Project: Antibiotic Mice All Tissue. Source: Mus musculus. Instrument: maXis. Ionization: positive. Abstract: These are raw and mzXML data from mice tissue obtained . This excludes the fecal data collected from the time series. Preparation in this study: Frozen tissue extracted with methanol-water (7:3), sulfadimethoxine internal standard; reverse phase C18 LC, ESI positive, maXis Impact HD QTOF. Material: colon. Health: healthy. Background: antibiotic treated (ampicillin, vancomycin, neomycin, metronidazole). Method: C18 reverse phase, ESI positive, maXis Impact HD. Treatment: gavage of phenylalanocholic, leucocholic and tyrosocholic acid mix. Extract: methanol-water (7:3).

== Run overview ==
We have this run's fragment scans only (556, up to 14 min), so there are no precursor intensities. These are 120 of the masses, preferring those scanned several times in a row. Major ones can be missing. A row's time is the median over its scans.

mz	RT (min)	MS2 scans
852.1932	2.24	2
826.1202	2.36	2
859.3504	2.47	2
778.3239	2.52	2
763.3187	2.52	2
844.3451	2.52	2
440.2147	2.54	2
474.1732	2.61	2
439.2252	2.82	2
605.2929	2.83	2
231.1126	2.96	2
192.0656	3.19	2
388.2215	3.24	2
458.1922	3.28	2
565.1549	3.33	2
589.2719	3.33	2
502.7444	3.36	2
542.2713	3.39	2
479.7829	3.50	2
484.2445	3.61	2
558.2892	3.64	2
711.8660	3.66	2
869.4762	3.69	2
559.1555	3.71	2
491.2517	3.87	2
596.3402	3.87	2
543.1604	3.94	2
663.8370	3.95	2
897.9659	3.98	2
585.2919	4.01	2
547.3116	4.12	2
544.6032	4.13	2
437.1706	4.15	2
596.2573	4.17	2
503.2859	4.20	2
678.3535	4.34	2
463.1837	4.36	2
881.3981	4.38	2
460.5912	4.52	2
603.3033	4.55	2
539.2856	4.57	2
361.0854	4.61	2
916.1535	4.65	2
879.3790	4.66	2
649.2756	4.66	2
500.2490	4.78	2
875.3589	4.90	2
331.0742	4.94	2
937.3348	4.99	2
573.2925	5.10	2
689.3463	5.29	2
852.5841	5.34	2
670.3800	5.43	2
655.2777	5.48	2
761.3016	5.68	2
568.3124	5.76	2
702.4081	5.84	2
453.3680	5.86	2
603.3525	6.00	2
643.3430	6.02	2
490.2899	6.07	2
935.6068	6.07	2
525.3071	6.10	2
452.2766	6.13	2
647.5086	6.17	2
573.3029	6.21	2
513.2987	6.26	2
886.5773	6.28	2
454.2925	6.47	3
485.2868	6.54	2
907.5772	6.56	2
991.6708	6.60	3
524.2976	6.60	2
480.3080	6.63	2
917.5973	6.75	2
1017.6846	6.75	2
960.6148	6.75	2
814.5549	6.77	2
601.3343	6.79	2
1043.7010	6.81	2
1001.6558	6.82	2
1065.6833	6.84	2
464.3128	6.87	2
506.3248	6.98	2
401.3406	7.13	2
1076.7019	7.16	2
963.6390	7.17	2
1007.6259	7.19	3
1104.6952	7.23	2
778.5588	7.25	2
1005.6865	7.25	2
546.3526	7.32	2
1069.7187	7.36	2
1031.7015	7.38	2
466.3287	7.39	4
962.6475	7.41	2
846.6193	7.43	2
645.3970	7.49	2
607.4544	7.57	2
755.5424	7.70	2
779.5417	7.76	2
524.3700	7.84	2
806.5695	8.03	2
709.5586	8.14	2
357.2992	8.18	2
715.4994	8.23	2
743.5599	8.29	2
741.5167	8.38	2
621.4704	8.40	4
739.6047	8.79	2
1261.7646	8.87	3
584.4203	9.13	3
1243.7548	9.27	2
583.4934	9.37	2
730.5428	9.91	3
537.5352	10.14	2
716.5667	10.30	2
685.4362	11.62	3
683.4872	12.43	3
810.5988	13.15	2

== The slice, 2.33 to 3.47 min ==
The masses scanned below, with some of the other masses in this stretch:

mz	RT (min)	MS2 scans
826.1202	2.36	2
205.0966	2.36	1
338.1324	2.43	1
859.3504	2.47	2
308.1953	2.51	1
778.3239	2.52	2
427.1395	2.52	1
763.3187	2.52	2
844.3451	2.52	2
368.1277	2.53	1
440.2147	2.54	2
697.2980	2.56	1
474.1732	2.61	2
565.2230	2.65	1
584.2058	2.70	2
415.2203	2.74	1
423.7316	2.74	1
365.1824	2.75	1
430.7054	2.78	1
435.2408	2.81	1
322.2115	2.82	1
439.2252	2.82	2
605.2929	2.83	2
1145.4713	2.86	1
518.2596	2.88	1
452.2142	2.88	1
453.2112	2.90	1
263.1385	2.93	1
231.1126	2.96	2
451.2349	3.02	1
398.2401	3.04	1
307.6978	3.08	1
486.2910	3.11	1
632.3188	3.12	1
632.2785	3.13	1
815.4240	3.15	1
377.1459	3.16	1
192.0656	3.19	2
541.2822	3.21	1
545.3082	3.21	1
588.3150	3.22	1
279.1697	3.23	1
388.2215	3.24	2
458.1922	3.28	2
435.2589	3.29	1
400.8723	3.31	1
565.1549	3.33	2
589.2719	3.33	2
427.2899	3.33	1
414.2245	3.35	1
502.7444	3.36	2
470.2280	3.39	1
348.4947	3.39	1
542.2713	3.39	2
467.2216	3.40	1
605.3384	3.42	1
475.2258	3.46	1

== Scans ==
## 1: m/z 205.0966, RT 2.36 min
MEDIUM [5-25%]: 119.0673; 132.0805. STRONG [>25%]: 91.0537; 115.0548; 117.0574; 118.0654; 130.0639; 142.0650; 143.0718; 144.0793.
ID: [M+H]+ of Tryptophan (C11H12N2O2); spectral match. C(N)(Cc1c[nH]c2ccccc12)C(=O)O

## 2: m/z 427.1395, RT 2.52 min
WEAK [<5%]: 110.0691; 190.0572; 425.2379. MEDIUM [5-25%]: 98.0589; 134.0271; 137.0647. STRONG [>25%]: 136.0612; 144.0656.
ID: Likely formula C16H22N6O6S ([M+H]+, ion C16H23N6O6S+). Likely class: 5'-deoxyribonucleosides.
Possible structures for C16H22N6O6S [M+H]+ (probability):
  21% CC(=O)NC(CCSCC1OC(n2cnc3c(N)ncnc32)C(O)C1O)C(=O)O (in silico)
  79% not listed

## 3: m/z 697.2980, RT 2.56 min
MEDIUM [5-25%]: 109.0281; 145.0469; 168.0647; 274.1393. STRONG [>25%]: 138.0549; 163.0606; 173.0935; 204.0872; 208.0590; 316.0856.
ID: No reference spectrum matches. No confident formula. Low-mass fragments fit 138.0549 C7H8NO2+, 109.0281 C6H5O2+.

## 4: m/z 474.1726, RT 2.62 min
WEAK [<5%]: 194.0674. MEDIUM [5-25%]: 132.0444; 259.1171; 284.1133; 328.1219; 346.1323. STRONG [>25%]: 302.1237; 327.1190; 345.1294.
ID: Likely Folinic acid, Nc1nc(=O)c2c([nH]1)NCC(CNc1ccc(C(=O)NC(CCC(=O)O)C(=O)O)cc1)N2C=O (C20H23N7O7, [M+H]+). Likely class: Carboxylic acids and derivatives.
Possible structures for C20H23N7O7 [M+H]+ (probability):
  75% Folinic acid, Nc1nc(=O)c2c([nH]1)NCC(CNc1ccc(C(=O)NC(CCC(=O)O)C(=O)O)cc1)N2C=O
  5% CN1C(=O)c2nc(N)nc(=O)n2CC1CNc1ccc(C(=O)NC(CCC(=O)O)C(=O)O)cc1
  3% 10-Formyltetrahydrofolate, Nc1nc2c(c(=O)[nH]1)NC(CN(C=O)c1ccc(C(=O)NC(CCC(=O)O)C(=O)O)cc1)CN2
  17% not listed

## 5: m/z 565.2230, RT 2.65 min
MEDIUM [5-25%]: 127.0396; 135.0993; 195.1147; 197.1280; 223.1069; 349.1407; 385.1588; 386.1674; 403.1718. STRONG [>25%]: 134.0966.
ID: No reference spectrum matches. No confident formula. Neutral losses: C6H12O6 to 385.1588. Low-mass fragments fit 134.0966 C9H12N+.

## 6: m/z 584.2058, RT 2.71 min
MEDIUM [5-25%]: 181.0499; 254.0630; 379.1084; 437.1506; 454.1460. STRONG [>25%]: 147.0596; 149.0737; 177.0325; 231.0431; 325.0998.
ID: Ion formula probably C21H38N5O10S2+.

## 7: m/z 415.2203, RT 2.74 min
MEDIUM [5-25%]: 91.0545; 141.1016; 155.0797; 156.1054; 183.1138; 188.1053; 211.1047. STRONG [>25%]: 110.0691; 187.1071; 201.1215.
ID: Ion formula probably C18H31N4O7+. This scan alone may not settle the call.

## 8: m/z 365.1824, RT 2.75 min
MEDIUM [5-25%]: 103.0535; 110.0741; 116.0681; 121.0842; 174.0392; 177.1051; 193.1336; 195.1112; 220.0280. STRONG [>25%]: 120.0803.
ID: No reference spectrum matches. No confident formula. Low-mass fragments fit 120.0803 C8H10N+, 103.0535 C8H7+.

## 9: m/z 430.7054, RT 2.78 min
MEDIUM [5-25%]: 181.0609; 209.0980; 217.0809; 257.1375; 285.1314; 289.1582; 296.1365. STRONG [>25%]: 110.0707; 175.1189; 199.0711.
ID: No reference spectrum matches. No confident formula. Low-mass fragments fit 110.0707 C5H8N3+.

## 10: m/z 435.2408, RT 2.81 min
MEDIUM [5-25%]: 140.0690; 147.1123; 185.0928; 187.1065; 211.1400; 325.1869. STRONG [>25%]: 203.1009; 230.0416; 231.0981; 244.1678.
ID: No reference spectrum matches. No confident formula. Low-mass fragments fit 147.1123 C6H15N2O2+.

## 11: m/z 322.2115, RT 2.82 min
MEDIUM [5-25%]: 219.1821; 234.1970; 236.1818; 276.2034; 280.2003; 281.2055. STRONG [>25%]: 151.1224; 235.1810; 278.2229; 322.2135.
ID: Likely formula C17H27N3O3 ([M+H]+, ion C17H28N3O3+). This scan alone may not settle the call.

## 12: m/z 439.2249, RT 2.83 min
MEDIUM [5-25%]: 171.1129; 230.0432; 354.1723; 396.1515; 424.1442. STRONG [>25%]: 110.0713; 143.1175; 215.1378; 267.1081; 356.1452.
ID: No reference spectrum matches. No confident formula. Low-mass fragments fit 171.1129 C8H15N2O2+, 143.1175 C7H15N2O+, 110.0713 C5H8N3+.

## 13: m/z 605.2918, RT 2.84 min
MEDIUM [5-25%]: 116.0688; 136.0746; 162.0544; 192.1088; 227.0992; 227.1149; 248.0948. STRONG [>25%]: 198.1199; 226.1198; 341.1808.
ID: Likely formula C28H40N6O9 ([M+H]+, ion C28H41N6O9+). Likely class: Polypeptides. This scan alone may not settle the call.
Possible structures for C28H40N6O9 [M+H]+ (probability):
  16% CC(O)C(N)C(=O)NC(Cc1ccc(O)cc1)C(=O)N1CCCC1C(=O)NC(CCC(N)=O)C(=O)N1CCCC1C(=O)O (in silico)
  84% not listed

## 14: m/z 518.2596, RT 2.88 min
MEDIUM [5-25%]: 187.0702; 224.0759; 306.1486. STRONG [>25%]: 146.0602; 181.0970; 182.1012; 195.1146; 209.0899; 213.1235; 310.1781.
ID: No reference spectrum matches. No confident formula.

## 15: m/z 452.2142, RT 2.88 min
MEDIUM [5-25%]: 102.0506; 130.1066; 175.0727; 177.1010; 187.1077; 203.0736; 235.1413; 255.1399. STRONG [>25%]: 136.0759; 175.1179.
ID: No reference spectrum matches. No confident formula. Low-mass fragments fit 136.0759 C8H10NO+.

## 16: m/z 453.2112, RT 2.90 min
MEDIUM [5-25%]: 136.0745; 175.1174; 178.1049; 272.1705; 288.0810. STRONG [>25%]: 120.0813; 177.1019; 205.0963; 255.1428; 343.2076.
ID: Ion formula probably C24H29N4O5+. This scan alone may not settle the call.

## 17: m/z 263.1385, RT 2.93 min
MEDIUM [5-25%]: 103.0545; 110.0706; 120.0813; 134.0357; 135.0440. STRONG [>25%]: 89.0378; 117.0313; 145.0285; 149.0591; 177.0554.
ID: Likely formula C14H18N2O3 ([M+H]+, ion C14H19N2O3+).
Possible structures for C14H18N2O3 [M+H]+ (probability):
  33% COc1cc(C=CC(=O)N2CCNCC2)ccc1O
  67% not listed

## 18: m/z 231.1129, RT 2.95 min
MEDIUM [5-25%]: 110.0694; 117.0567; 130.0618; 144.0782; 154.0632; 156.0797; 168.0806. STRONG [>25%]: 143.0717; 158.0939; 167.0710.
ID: The ion is C13H15N2O2+. This scan alone may not settle the call.

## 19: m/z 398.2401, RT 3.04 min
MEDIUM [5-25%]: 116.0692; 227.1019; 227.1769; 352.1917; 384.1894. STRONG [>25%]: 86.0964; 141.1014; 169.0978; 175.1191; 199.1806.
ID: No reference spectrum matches. No confident formula. Low-mass fragments fit 86.0964 C5H12N+.

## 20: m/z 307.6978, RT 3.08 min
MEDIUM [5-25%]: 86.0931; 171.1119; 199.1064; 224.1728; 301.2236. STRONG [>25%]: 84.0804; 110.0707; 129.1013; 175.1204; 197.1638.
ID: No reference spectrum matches. No confident formula. Low-mass fragments fit 84.0804 C5H10N+.

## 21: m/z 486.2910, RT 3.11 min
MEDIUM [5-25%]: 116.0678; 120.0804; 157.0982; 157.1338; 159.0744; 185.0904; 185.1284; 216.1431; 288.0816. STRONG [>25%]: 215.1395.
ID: Likely formula C22H39N5O7 ([M+H]+, ion C22H40N5O7+). Likely class: Polypeptides. This scan alone may not settle the call.
Possible structures for C22H39N5O7 [M+H]+ (probability):
  7% CC(C)CC(N)C(=O)NC(C)C(=O)NC(CO)C(=O)N1CCCC1C(=O)NC(C(=O)O)C(C)C (in silico)
  3% CC(C)CC(NC(=O)C(C)N)C(=O)NC(CO)C(=O)N1CCCC1C(=O)NC(C(=O)O)C(C)C (in silico)
  90% not listed

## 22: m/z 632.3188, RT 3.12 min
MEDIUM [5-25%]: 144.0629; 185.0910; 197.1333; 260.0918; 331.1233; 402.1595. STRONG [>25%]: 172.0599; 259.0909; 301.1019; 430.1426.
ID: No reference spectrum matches. No confident formula.

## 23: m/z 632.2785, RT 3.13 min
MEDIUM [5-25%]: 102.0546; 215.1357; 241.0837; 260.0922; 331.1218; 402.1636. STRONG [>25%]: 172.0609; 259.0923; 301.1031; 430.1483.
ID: Ion formula probably C26H42N5O13+.
Possible structures for C26H41N5O13 [M+H]+ (probability):
  8% CC(=O)NC(CCC(=O)O)C(=O)NC(CCC(=O)O)C(=O)NC(CCC(=O)O)C(=O)NC(CC(C)C)C(=O)NC(C)C(=O)O (in silico)
  3% CCC(C)C(NC(=O)C(CCC(=O)O)NC(=O)C(CCC(=O)O)NC(=O)C(CCC(=O)O)NC(C)=O)C(=O)NC(C)C(=O)O (in silico)
  89% not listed

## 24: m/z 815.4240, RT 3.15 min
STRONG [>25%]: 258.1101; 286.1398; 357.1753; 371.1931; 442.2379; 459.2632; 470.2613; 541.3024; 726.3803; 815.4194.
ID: Ion formula probably C34H59N10O13+.

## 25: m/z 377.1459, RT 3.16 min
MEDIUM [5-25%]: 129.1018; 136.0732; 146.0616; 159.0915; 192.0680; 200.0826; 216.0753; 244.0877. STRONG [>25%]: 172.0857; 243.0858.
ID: Tentatively Riboflavin, Cc1cc2nc3c(=O)[nH]c(=O)nc-3n(CC(O)C(O)C(O)CO)c2cc1C (C17H20N4O6, [M+H]+). Likely class: Pteridines and derivatives.
Possible structures for C17H20N4O6 [M+H]+ (probability):
  67% Riboflavin, Cc1cc2nc3c(=O)[nH]c(=O)nc-3n(CC(O)C(O)C(O)CO)c2cc1C
  8% Cc1cc2nc3[nH]c(=O)n(CC(O)C(O)C(O)CO)c(=O)c3nc2cc1C
  7% Cc1cc2nc(-c3nnco3)c(=O)n(CC(O)C(O)C(O)CO)c2cc1C
  4% Cc1cccc2c1nc1c(=O)n(C)c(=O)nc-1n2CC(O)C(O)C(O)CO
  14% not listed

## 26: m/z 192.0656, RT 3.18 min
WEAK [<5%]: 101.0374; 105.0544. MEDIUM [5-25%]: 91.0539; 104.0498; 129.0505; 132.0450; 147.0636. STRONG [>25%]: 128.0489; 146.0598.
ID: Tentative: (2-oxo-2,3-dihydro-1H-indol-3-yl)acetic acid (C10H9NO3, [M+H]+), O=C(O)CC1C(=O)Nc2ccccc21, or a close isomer. The spectrum does not separate it from 2-oxo-1,2,3,4-tetrahydroquinoline-4-carboxylic acid (O=C1CC(C(=O)O)c2ccccc2N1). Belongs to Organoheterocyclic compounds / Indoles and derivatives.

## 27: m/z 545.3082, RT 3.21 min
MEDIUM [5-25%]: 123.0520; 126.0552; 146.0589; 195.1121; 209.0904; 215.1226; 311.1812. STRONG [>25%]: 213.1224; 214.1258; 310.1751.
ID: Likely formula C27H40N6O6 ([M+H]+, ion C27H41N6O6+).

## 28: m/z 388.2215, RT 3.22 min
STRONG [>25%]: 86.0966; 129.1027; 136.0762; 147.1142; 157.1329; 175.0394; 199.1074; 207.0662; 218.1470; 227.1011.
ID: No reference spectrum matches. No confident formula. Low-mass fragments fit 157.1329 C8H17N2O+, 86.0966 C5H12N+.

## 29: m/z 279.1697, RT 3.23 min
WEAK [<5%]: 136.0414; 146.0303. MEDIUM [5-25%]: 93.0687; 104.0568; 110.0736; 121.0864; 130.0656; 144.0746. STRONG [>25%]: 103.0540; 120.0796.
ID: Likely formula C15H22N2O3 ([M+H]+, ion C15H23N2O3+). This scan alone may not settle the call.

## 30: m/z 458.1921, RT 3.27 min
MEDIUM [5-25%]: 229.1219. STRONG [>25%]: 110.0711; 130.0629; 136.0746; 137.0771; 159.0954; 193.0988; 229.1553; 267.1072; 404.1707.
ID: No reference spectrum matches. No confident formula. Low-mass fragments fit 110.0711 C5H8N3+.

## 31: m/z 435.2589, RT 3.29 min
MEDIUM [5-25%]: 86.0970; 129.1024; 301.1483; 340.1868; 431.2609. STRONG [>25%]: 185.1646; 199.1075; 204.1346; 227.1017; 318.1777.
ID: Ion formula probably C22H35N4O5+. The call may need more than this one scan.

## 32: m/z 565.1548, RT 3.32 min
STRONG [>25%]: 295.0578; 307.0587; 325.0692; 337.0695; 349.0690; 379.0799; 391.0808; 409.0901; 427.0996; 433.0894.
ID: The ion is C26H29O14+. This scan alone may not settle the call.

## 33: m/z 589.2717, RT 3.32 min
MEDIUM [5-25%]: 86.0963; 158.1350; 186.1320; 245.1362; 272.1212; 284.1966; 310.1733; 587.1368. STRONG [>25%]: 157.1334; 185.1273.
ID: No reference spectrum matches. No confident formula. Low-mass fragments fit 157.1334 C8H17N2O+, 86.0963 C5H12N+.

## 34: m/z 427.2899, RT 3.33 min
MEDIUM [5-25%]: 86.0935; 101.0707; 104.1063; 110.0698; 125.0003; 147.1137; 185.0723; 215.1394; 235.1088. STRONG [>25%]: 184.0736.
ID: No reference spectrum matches. No confident formula. Low-mass fragments fit 104.1063 C5H14NO+, 101.0707 C4H9N2O+.

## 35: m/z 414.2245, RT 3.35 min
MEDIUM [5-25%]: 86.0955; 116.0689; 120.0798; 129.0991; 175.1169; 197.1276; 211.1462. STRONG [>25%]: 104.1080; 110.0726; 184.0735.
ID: Tentatively the lipid LPC 9:0;O (C17H36NO8P, [M+H]+).

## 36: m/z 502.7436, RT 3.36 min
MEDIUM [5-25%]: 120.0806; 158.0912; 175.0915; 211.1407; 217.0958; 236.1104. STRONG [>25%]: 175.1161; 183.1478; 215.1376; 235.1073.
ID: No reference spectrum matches. No confident formula. Low-mass fragments fit 120.0806 C8H10N+.

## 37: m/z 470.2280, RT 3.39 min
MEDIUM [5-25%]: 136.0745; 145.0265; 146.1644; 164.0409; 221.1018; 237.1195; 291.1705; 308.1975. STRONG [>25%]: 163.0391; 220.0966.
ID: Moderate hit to Di-caffeoyl-spermidine, O=C(C=Cc1ccc(O)c(O)c1)NCCCCNCCCNC(=O)C=Cc1ccc(O)c(O)c1; C25H31N3O6 as [M+H]+. The formula is firmer than the structure.

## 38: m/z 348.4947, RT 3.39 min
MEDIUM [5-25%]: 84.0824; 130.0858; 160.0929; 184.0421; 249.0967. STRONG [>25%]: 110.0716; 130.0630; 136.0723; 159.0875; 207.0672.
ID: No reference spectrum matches. No confident formula. Low-mass fragments fit 130.0858 C6H12NO2+.

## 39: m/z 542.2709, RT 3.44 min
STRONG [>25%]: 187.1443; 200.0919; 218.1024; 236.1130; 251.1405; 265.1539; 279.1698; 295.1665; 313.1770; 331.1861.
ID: Likely formula C25H39N3O10 ([M+H]+, ion C25H40N3O10+). Likely class: Carboxylic acids and derivatives.
Possible structures for C25H39N3O10 [M+H]+ (probability):
  18% CC(C)CC(NC(=O)C(NCC(=O)C(O)C(O)C(O)CO)C(C)O)C(=O)NC(Cc1ccccc1)C(=O)O (in silico)
  3% CCC(C)C(NC(=O)C(NCC(=O)C(O)C(O)C(O)CO)C(C)O)C(=O)NC(Cc1ccccc1)C(=O)O (in silico)
  79% not listed

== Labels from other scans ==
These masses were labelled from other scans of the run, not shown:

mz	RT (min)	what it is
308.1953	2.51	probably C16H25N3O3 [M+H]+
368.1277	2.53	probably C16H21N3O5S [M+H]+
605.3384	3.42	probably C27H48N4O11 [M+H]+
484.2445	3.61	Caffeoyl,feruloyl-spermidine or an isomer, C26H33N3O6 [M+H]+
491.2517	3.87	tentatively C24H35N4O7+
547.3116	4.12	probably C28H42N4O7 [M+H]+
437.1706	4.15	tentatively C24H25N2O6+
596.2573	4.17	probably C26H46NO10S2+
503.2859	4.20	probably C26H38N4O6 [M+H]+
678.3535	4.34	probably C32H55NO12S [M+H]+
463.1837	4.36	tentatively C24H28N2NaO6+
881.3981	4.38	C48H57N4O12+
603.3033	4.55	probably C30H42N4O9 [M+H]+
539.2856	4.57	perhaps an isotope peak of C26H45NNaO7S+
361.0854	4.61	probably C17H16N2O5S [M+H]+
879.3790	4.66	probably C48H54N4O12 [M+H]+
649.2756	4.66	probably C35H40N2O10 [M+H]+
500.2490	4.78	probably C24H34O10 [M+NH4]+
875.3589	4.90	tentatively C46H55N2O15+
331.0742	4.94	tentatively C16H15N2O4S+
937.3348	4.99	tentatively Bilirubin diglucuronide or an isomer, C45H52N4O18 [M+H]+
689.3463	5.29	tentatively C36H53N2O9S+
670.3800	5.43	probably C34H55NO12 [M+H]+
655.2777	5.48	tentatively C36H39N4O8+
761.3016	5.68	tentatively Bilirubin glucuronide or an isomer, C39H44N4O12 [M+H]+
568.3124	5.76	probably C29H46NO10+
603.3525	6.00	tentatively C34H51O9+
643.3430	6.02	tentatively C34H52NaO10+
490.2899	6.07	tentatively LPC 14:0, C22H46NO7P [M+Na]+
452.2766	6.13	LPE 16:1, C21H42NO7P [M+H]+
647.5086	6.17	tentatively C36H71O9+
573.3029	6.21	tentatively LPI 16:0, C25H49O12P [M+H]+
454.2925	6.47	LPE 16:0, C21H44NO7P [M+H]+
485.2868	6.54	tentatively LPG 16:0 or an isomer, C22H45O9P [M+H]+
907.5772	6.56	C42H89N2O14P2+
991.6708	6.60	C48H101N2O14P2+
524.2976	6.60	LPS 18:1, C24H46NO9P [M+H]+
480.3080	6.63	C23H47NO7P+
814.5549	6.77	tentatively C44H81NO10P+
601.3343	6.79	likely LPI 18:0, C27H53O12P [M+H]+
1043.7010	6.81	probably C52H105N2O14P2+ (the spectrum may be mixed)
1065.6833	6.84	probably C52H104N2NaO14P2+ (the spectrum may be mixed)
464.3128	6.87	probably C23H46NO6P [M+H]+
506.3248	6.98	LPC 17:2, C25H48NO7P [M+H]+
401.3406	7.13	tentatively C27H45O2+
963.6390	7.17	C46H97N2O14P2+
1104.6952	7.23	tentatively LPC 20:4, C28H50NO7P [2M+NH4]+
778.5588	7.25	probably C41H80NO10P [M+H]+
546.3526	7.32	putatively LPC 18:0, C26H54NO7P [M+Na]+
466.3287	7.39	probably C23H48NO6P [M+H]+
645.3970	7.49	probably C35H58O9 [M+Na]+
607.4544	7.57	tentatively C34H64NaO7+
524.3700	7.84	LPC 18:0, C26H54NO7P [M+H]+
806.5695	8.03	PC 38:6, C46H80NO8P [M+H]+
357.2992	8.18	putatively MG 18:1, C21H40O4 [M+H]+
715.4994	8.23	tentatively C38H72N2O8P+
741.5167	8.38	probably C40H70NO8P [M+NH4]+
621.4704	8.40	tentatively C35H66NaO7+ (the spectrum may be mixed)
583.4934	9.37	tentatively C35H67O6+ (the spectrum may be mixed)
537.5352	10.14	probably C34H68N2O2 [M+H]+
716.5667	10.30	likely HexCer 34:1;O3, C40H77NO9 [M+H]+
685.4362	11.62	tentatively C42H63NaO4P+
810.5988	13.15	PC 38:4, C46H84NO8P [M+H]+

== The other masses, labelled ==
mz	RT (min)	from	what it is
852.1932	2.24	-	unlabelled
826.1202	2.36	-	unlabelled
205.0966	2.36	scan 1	putatively Tryptophan, C11H12N2O2 [M+H]+
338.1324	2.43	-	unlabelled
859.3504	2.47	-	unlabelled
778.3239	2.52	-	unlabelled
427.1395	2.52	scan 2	probably C16H22N6O6S [M+H]+
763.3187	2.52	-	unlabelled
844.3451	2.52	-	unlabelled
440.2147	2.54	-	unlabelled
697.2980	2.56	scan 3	unlabelled
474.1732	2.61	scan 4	likely Folinic acid, C20H23N7O7 [M+H]+
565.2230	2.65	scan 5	unlabelled
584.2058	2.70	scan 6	tentatively C21H38N5O10S2+
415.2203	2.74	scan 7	tentatively C18H31N4O7+
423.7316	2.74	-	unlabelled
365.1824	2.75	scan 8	unlabelled
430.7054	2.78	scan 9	unlabelled
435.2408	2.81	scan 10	unlabelled
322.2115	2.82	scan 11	probably C17H27N3O3 [M+H]+
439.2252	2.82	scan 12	unlabelled
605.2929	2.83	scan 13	probably C28H40N6O9 [M+H]+
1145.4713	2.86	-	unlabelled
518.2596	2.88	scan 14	unlabelled
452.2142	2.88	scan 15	unlabelled
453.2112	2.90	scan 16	tentatively C24H29N4O5+
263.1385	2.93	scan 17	probably C14H18N2O3 [M+H]+
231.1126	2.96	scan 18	probably C13H15N2O2+
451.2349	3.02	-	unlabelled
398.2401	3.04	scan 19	unlabelled
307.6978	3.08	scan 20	unlabelled
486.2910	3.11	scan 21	probably C22H39N5O7 [M+H]+
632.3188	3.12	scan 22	unlabelled
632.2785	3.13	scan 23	tentatively C26H42N5O13+
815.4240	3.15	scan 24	tentatively C34H59N10O13+
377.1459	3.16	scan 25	tentatively Riboflavin, C17H20N4O6 [M+H]+
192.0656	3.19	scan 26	tentatively (2-oxo-2,3-dihydro-1H-indol-3-yl)acetic acid or an isomer, C10H9NO3 [M+H]+
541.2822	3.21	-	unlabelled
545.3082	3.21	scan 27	probably C27H40N6O6 [M+H]+
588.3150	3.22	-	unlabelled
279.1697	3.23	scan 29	probably C15H22N2O3 [M+H]+
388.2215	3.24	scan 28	unlabelled
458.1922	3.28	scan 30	unlabelled
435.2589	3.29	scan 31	tentatively C22H35N4O5+
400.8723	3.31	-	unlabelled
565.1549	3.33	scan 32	probably C26H29O14+
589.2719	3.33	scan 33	unlabelled
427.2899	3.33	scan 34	unlabelled
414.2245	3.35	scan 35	tentatively LPC 9:0;O, C17H36NO8P [M+H]+
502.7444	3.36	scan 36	unlabelled
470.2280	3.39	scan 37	tentatively Di-caffeoyl-spermidine or an isomer, C25H31N3O6 [M+H]+
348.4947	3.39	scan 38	unlabelled
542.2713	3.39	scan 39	probably C25H39N3O10 [M+H]+
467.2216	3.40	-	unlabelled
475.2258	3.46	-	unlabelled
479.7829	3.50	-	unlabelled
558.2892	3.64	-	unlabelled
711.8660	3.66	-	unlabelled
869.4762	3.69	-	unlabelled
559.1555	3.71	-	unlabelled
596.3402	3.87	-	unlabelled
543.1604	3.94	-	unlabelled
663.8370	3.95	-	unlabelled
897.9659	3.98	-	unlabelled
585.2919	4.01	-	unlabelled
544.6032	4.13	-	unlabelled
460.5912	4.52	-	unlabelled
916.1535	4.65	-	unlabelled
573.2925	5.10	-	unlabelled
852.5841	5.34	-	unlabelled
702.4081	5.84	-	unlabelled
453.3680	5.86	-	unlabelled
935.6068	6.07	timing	probably [2M+H]+ of the molecule that gives 490.2899 (tentatively LPC 14:0)
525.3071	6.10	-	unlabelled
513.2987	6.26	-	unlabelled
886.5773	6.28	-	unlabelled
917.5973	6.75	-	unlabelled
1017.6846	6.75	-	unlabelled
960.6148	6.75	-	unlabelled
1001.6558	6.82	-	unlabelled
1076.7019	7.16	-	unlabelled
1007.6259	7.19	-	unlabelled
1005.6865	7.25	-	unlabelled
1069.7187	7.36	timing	probably [2M+Na]+ of the molecule that gives 546.3526 (putatively LPC 18:0)
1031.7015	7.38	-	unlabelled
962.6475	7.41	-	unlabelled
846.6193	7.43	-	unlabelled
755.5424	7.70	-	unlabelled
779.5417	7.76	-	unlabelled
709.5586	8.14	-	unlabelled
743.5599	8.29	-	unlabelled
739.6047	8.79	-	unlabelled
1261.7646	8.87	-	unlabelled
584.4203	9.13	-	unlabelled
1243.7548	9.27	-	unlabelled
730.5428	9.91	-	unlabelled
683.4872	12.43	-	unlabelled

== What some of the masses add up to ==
- At 6.07 min, 2 masses probably come from one molecule, tentatively LPC 14:0 (C22H46NO7P): 490.2899 [M+Na]+ and 935.6068 [2M+H]+.
- At 7.32 min, 2 masses probably come from one molecule, putatively LPC 18:0 (C26H54NO7P): 546.3526 [M+Na]+ and 1069.7187 [2M+Na]+.